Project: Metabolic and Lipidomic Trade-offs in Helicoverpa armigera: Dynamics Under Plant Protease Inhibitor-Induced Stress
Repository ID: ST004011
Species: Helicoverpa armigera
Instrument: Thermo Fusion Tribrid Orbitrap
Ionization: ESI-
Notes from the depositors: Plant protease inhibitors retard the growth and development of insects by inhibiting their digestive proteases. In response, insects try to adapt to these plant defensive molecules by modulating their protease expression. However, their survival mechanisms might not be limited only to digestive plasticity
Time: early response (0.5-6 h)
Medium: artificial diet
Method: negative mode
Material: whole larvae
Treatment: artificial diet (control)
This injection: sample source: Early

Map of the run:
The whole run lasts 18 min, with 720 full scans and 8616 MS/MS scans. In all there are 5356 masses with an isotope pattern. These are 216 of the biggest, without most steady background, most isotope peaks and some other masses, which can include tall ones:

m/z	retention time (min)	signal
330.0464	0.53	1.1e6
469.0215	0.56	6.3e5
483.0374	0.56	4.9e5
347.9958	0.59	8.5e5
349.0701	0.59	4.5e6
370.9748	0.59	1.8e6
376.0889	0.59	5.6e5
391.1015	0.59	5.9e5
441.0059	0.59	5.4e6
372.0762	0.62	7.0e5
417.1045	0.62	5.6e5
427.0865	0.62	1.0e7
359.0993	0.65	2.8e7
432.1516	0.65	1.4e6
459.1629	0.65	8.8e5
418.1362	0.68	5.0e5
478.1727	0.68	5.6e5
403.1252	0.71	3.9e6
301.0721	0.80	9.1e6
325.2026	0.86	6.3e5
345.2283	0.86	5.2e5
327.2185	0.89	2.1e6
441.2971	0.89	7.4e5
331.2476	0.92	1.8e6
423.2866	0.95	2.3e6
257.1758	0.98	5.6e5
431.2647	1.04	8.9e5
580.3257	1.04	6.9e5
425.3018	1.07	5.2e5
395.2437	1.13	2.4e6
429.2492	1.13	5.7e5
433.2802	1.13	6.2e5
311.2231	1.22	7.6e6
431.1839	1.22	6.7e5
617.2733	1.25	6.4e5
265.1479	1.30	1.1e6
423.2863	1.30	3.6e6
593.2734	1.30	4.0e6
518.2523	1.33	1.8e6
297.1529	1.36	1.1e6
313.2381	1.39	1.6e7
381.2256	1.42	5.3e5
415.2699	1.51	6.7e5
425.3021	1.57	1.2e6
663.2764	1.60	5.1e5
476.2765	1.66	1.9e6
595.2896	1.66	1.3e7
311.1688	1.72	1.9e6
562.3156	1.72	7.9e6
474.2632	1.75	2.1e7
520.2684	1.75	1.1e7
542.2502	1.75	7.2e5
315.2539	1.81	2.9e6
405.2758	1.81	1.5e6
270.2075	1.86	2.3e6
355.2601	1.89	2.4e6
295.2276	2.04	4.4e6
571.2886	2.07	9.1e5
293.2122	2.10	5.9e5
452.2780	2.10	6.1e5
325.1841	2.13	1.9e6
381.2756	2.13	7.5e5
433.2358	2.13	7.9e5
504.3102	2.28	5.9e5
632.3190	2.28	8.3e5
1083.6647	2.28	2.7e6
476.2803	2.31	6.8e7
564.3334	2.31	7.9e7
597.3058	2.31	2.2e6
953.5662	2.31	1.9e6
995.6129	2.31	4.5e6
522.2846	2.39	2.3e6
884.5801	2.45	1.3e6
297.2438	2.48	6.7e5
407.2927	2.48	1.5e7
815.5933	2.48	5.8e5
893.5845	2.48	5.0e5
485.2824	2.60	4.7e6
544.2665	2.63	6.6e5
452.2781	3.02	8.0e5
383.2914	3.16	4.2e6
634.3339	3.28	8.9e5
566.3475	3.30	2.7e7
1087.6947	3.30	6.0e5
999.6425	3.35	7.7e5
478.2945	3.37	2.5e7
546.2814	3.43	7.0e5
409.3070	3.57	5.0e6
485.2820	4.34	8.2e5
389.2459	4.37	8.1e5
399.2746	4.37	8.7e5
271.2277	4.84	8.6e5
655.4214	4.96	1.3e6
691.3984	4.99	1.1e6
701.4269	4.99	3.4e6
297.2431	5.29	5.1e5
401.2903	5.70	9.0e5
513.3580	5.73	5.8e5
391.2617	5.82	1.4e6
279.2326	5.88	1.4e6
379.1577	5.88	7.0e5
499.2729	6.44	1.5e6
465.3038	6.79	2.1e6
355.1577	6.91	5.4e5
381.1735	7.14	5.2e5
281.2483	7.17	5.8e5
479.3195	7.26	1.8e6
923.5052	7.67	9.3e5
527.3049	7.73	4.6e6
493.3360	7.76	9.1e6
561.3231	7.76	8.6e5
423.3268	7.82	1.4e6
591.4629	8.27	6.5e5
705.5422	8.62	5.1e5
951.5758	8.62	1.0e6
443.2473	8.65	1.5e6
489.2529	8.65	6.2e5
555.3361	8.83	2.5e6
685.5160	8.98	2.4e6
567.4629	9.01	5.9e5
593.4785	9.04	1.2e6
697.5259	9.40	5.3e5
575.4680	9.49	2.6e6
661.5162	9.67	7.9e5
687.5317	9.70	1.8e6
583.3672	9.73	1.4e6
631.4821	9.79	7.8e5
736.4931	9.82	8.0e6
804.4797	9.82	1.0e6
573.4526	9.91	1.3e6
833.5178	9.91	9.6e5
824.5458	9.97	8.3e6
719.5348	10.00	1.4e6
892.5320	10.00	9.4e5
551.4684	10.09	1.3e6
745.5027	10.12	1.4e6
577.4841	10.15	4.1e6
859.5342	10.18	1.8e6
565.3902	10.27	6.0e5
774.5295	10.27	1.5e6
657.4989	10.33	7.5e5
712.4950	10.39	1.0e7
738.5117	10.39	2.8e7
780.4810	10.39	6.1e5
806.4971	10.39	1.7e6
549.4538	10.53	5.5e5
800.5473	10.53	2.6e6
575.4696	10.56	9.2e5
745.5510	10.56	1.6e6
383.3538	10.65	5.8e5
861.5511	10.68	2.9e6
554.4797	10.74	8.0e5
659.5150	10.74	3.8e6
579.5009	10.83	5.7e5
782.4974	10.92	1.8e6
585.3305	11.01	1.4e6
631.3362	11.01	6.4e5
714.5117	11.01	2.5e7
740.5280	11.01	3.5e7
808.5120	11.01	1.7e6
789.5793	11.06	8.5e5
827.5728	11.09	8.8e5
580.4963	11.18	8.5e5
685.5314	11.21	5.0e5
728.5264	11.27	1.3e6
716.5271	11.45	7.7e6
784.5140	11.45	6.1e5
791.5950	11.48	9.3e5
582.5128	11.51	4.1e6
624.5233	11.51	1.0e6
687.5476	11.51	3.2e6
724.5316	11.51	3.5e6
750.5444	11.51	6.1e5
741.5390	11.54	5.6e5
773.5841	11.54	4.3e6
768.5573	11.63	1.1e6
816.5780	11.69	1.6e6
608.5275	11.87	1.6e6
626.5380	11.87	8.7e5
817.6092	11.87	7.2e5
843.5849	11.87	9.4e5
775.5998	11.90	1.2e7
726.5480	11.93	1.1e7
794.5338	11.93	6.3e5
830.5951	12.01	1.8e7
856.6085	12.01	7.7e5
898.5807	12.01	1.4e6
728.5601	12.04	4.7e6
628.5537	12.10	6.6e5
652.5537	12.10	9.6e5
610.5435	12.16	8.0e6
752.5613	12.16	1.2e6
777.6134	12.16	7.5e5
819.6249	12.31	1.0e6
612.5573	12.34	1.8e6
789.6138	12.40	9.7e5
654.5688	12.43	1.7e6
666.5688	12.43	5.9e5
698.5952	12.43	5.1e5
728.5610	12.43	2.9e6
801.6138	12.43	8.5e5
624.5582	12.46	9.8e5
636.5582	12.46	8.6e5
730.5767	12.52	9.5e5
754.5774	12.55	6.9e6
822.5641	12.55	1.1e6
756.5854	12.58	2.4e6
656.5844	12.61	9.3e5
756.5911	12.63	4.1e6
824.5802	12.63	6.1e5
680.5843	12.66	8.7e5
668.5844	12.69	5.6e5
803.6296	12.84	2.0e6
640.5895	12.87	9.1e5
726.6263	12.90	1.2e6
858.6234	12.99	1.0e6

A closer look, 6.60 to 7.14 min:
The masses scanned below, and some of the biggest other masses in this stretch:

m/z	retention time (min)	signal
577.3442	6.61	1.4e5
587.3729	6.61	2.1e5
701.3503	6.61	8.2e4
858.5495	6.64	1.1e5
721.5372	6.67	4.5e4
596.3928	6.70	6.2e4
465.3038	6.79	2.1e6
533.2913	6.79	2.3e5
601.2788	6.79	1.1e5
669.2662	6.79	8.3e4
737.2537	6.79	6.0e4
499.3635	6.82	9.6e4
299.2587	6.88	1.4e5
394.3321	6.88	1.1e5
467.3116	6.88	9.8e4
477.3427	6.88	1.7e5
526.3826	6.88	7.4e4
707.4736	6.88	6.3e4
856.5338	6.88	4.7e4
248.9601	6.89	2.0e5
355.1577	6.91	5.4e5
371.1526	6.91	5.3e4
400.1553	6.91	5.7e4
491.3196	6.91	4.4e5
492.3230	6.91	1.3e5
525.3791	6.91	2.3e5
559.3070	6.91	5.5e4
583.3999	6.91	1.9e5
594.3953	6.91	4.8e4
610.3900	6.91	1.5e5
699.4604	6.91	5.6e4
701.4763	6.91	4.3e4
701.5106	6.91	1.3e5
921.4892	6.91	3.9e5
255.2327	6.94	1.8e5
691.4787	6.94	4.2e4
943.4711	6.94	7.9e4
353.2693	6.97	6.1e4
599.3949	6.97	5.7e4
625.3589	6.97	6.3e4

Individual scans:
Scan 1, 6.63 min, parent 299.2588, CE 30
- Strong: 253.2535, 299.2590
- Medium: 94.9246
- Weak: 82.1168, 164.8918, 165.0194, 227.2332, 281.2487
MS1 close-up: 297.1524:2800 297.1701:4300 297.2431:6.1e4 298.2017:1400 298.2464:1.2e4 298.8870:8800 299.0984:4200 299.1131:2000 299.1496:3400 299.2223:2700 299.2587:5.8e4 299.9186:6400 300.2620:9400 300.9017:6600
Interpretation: Composition C18H35O3-; not identified further. Likely class: Fatty Acyls.
Peak formulas, by exact mass:
  253.2535 = C17H33O- (loss of CH2O2)
  281.2487 = C18H33O2- (loss of H2O)
  299.2590 = C18H35O3- precursor

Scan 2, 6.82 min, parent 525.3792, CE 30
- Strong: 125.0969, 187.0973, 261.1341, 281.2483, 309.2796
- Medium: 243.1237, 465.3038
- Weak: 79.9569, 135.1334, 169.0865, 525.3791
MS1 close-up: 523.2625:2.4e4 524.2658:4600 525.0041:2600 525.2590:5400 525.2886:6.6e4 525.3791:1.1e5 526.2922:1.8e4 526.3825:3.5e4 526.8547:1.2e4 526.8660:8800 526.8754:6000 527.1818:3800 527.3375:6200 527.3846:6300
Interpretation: Composition C30H53O7-; not identified further.
Peak formulas, by exact mass:
  125.0969 = C8H13O-
  169.0865 = C9H13O3-
  187.0973 = C9H15O4-
  243.1237 = C12H19O5-
  261.1341 = C12H21O6-
  281.2483 = C18H33O2-
  309.2796 = C20H37O2-
  525.3791 = C30H53O7- precursor

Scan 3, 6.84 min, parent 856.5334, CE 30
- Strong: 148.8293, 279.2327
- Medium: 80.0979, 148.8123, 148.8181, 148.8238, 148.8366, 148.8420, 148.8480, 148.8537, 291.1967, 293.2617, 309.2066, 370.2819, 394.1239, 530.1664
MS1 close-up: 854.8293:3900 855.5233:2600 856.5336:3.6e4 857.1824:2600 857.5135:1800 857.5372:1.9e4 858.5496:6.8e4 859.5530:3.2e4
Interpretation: Best ion formula, uncertain: C45H79NO12P-. Much of the strong signal is not assigned to this ion.

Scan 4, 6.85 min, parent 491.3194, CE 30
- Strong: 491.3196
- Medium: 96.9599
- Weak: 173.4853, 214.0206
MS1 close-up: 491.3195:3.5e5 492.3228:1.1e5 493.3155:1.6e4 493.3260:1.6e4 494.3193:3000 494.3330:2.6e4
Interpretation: [M-H]- of C29H48O4S; probably CCC(C=CC(C)C1CCC2C3CC=C4CC(OS(=O)(=O)O)CCC4(C)C3CCC12C)C(C)C or a near isomer. A better scan would help confirm this.
Peak formulas, by exact mass:
  96.9599 = HO4S-
  491.3196 = C29H47O4S- precursor
Ranked candidates for C29H48O4S [M-H]-:
  0.24 CCC(C=CC(C)C1CCC2C3CC=C4CC(OS(=O)(=O)O)CCC4(C)C3CCC12C)C(C)C
  0.10 Hymenosulfate, CC(=CC(C)C1CCC2C3CC=C4CC(OS(=O)(=O)O)CCC4(C)C3CCC12C)C(C)C(C)C
  0.08 C=C(C)C(C)C(C)CC(C)C1CCC2C3CC=C4CC(OS(=O)(=O)O)CCC4(C)C3CCC12C
  0.08 CC(C)C(CCC(C)C1CCC2C3CC=C4C5CC5(C)CCC4(C)C3CCC12C)OS(=O)(=O)O
  0.06 C=C(C)C(C)C=CC(C)C1CCC2(C)C3CCC4CC(OS(=O)(=O)O)CCC4(C)C3CCC12C
  0.44 not listed

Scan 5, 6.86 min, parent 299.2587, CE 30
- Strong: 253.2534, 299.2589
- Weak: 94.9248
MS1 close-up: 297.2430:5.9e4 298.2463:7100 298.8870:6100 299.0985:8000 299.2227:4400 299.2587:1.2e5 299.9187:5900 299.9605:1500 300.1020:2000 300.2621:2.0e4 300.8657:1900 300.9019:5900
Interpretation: Composition C18H35O3-; not identified further. Likely class: Fatty Acyls.
Peak formulas, by exact mass:
  253.2534 = C17H33O- (loss of CH2O2)
  299.2589 = C18H35O3- precursor

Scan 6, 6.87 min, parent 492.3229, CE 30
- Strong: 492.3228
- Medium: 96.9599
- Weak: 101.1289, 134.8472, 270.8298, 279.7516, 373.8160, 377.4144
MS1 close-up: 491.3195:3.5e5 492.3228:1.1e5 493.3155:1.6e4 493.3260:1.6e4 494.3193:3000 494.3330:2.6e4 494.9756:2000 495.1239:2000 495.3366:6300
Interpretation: [M-H]- of C29H48O4S; probably CCC(C=CC(C)C1CCC2C3CC=C4CC(OS(=O)(=O)O)CCC4(C)C3CCC12C)C(C)C or a near isomer. What was isolated is the M+1 isotope of that ion.

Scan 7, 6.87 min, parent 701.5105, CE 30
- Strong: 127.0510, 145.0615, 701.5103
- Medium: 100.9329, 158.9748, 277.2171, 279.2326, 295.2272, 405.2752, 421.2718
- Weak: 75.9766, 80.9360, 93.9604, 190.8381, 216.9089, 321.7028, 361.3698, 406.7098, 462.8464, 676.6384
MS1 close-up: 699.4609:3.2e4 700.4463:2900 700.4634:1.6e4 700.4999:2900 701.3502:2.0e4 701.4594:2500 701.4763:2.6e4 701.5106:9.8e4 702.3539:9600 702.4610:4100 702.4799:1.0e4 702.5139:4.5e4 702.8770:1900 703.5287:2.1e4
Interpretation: Tentative formulas, best first: C41H69N2O7- 0.40.

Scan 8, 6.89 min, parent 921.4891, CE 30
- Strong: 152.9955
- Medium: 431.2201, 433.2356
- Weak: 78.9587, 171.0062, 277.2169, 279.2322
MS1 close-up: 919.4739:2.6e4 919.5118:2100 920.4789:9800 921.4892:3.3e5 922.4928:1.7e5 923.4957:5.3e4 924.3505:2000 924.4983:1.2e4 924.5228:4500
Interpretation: [M-H]- of C45H80O15P2; a weak lead is CCC=CC=CC=CCCCCCCCCCC(=O)OCC(O)COP(=O)(O)OCC(O)COP(=O)(O)OCC(O)COC(=O)CCCCCCCCC=CC=CCCCCC or something close to it.
Peak formulas, by exact mass:
  78.9587 = O3P-
  152.9955 = C3H6O5P-
  171.0062 = C3H8O6P-
  277.2169 = C18H29O2-
  279.2322 = C18H31O2-
Ranked candidates for C45H80O15P2 [M-H]-:
  0.42 CCC=CC=CC=CCCCCCCCCCC(=O)OCC(O)COP(=O)(O)OCC(O)COP(=O)(O)OCC(O)COC(=O)CCCCCCCCC=CC=CCCCCC
  0.58 not listed

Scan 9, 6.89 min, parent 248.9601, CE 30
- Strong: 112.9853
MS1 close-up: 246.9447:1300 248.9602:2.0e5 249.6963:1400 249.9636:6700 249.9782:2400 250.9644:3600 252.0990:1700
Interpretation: Reads as inorganic or metal-containing ion.

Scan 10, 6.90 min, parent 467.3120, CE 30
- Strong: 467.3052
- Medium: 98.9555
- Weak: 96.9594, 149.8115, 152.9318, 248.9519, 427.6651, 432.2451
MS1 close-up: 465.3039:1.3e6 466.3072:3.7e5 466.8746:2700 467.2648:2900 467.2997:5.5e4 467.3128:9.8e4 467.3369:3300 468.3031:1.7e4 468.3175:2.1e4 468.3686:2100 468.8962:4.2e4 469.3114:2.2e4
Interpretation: Composition C27H45O4S-; not identified further. What was isolated is the M+2 isotope of that ion.

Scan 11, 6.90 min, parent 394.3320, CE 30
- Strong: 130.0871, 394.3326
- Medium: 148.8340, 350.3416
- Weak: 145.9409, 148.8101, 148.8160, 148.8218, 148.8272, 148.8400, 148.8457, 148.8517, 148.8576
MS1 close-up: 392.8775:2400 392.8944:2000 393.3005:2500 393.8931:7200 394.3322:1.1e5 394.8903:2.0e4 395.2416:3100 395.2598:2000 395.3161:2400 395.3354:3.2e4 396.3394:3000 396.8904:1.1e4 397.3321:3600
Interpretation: Ion C24H44NO3-, likely [M-H]- of C24H45NO3; structure open.
Peak formulas, by exact mass:
  130.0871 = C6H12NO2-
  350.3416 = C23H44NO- (loss of CO2)
  394.3326 = C24H44NO3- precursor

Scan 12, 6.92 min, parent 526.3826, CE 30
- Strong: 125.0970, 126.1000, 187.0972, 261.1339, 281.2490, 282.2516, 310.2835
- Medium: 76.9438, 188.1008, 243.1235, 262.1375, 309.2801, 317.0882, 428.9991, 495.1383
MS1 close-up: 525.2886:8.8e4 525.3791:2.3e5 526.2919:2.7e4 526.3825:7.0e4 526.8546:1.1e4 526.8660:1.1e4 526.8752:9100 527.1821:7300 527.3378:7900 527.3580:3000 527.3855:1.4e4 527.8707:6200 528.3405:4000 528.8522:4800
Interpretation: Best ion formula, uncertain: C30H53O7-.

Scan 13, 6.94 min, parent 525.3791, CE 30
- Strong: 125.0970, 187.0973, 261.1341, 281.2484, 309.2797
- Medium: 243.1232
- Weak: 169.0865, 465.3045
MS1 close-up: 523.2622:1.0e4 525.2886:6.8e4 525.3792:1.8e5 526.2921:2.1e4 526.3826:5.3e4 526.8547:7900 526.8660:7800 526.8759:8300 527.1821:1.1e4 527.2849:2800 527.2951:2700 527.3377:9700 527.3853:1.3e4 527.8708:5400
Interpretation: Best ion formula, uncertain: C30H53O7-.
Peak formulas, by exact mass:
  125.0970 = C8H13O-
  187.0973 = C9H15O4-
  243.1232 = C12H19O5-
  261.1341 = C12H21O6-
  281.2484 = C18H33O2-
  309.2797 = C20H37O2-

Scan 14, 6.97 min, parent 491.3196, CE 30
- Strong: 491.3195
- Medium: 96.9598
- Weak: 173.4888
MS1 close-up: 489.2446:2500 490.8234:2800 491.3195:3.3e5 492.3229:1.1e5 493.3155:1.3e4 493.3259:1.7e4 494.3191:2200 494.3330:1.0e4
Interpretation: [M-H]- of C29H48O4S; probably CCC(C=CC(C)C1CCC2C3CC=C4CC(OS(=O)(=O)O)CCC4(C)C3CCC12C)C(C)C or a near isomer. A better scan would help confirm this.
Peak formulas, by exact mass:
  96.9598 = HO4S-
  491.3195 = C29H47O4S- precursor
Ranked candidates for C29H48O4S [M-H]-:
  0.24 CCC(C=CC(C)C1CCC2C3CC=C4CC(OS(=O)(=O)O)CCC4(C)C3CCC12C)C(C)C
  0.09 Hymenosulfate, CC(=CC(C)C1CCC2C3CC=C4CC(OS(=O)(=O)O)CCC4(C)C3CCC12C)C(C)C(C)C
  0.08 C=C(C)C(C)C(C)CC(C)C1CCC2C3CC=C4CC(OS(=O)(=O)O)CCC4(C)C3CCC12C
  0.06 C=C(C)C(C)C=CC(C)C1CCC2(C)C3CCC4CC(OS(=O)(=O)O)CCC4(C)C3CCC12C
  0.53 not listed

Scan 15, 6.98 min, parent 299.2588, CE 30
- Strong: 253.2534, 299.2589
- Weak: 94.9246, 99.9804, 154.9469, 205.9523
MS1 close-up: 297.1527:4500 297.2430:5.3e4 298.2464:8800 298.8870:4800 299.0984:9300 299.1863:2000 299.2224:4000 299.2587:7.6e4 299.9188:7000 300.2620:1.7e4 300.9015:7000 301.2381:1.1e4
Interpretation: Composition C18H35O3-; not identified further.
Peak formulas, by exact mass:
  253.2534 = C17H33O- (loss of CH2O2)
  299.2589 = C18H35O3- precursor

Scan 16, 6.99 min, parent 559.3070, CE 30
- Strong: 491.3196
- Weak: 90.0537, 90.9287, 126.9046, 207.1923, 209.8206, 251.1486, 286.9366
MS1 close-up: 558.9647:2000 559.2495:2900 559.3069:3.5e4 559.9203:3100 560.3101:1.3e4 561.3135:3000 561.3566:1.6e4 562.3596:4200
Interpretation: Comes out with scan 4, and the two masses fit one molecule, C29H48O4S, as [M-H]- there and [M-H+HCOONa]- here. [M-H+HCOONa]- of C29H48O4S; a weak lead is CCC(C=CC(C)C1CCC2C3CC=C4CC(OS(=O)(=O)O)CCC4(C)C3CCC12C)C(C)C or something close to it. Another ion of the same compound would help confirm this.

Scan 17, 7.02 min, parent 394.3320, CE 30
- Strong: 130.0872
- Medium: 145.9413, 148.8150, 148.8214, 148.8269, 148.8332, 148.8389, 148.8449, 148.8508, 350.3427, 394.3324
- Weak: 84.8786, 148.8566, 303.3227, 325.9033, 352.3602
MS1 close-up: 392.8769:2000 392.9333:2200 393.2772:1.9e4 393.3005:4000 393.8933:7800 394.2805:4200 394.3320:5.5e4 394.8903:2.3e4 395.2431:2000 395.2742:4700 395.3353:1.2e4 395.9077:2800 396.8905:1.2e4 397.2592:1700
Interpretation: Ion C24H44NO3-, likely [M-H]- of C24H45NO3; structure open.
Peak formulas, by exact mass:
  130.0872 = C6H12NO2-
  350.3427 = C23H44NO- (loss of CO2)
  394.3324 = C24H44NO3- precursor

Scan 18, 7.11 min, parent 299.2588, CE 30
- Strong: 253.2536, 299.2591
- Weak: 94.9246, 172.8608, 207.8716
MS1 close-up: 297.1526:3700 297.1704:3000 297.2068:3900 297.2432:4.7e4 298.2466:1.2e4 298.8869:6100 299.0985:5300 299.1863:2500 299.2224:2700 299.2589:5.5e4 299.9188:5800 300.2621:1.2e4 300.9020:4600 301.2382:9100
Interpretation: Composition C18H35O3-; not identified further. Likely class: Fatty Acyls.
Peak formulas, by exact mass:
  253.2536 = C17H33O- (loss of CH2O2)
  299.2591 = C18H35O3- precursor

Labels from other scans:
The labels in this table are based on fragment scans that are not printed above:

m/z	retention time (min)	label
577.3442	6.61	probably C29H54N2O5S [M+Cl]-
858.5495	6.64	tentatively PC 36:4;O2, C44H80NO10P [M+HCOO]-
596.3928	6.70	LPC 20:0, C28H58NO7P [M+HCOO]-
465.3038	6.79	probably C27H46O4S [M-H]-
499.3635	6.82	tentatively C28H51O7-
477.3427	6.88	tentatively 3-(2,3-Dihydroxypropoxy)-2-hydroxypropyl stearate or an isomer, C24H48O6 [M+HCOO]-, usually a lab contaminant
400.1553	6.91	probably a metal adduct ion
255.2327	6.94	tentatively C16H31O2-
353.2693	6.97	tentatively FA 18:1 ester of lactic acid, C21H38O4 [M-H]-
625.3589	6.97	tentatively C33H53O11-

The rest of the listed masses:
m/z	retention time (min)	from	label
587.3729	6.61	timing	probably [M+HCOO]- of the molecule that gives 577.3442 (C29H54N2O5S)
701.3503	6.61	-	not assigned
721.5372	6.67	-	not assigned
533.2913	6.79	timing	probably [M-H+HCOONa]- of the molecule that gives 465.3038 (C27H46O4S)
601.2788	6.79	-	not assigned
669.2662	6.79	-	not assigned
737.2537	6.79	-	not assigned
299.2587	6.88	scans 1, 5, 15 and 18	C18H35O3-
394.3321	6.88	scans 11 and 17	probably C24H45NO3 [M-H]-
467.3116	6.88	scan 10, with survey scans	probably an isotope peak of 465.3038
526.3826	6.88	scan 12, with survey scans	probably an isotope peak of 525.3791
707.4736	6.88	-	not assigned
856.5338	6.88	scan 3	tentatively C45H79NO12P- (the spectrum may be mixed)
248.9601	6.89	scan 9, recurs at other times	probably an inorganic or metal-containing ion (perhaps background, or a peak's tail)
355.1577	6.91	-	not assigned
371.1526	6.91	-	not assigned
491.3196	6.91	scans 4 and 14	likely CCC(C=CC(C)C1CCC2C3CC=C4CC(OS(=O)(=O)O)CCC4(C)C3CCC12C)C(C)C or an isomer, C29H48O4S [M-H]-
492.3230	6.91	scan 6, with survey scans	probably an isotope peak of 491.3196
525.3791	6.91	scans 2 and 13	C30H53O7-
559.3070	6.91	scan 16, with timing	probably [M-H+HCOONa]- of the molecule that gives 491.3196 (C29H48O4S)
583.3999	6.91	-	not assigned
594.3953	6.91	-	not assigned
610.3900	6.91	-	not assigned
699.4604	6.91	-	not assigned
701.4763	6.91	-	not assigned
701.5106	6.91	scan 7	not assigned
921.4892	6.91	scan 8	tentatively CCC=CC=CC=CCCCCCCCCCC(=O)OCC(O)COP(=O)(O)OCC(O)COP(=O)(O)OCC(O)COC(=O)CCCCCCCCC=CC=CCCCCC or an isomer, C45H80O15P2 [M-H]-
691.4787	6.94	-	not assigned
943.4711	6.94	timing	probably [M+Na-2H]- of the molecule that gives 921.4892 (C45H80O15P2)
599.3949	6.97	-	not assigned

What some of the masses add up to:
- At 6.61 min, 2 masses probably come from one molecule, C29H54N2O5S: 577.3442 [M+Cl]- and 587.3729 [M+HCOO]-.
- At 6.79 min, 2 masses probably come from one molecule, C27H46O4S: 465.3038 [M-H]- and 533.2913 [M-H+HCOONa]-.
- At 6.91 min, 2 masses probably come from one molecule, likely CCC(C=CC(C)C1CCC2C3CC=C4CC(OS(=O)(=O)O)CCC4(C)C3CCC12C)C(C)C or an isomer (C29H48O4S): 491.3196 [M-H]- and 559.3070 [M-H+HCOONa]-.
- At 6.91 min, 2 masses probably come from one molecule, tentatively CCC=CC=CC=CCCCCCCCCCC(=O)OCC(O)COP(=O)(O)OCC(O)COP(=O)(O)OCC(O)COC(=O)CCCCCCCCC=CC=CCCCCC or an isomer (C45H80O15P2): 921.4892 [M-H]- and 943.4711 [M+Na-2H]-.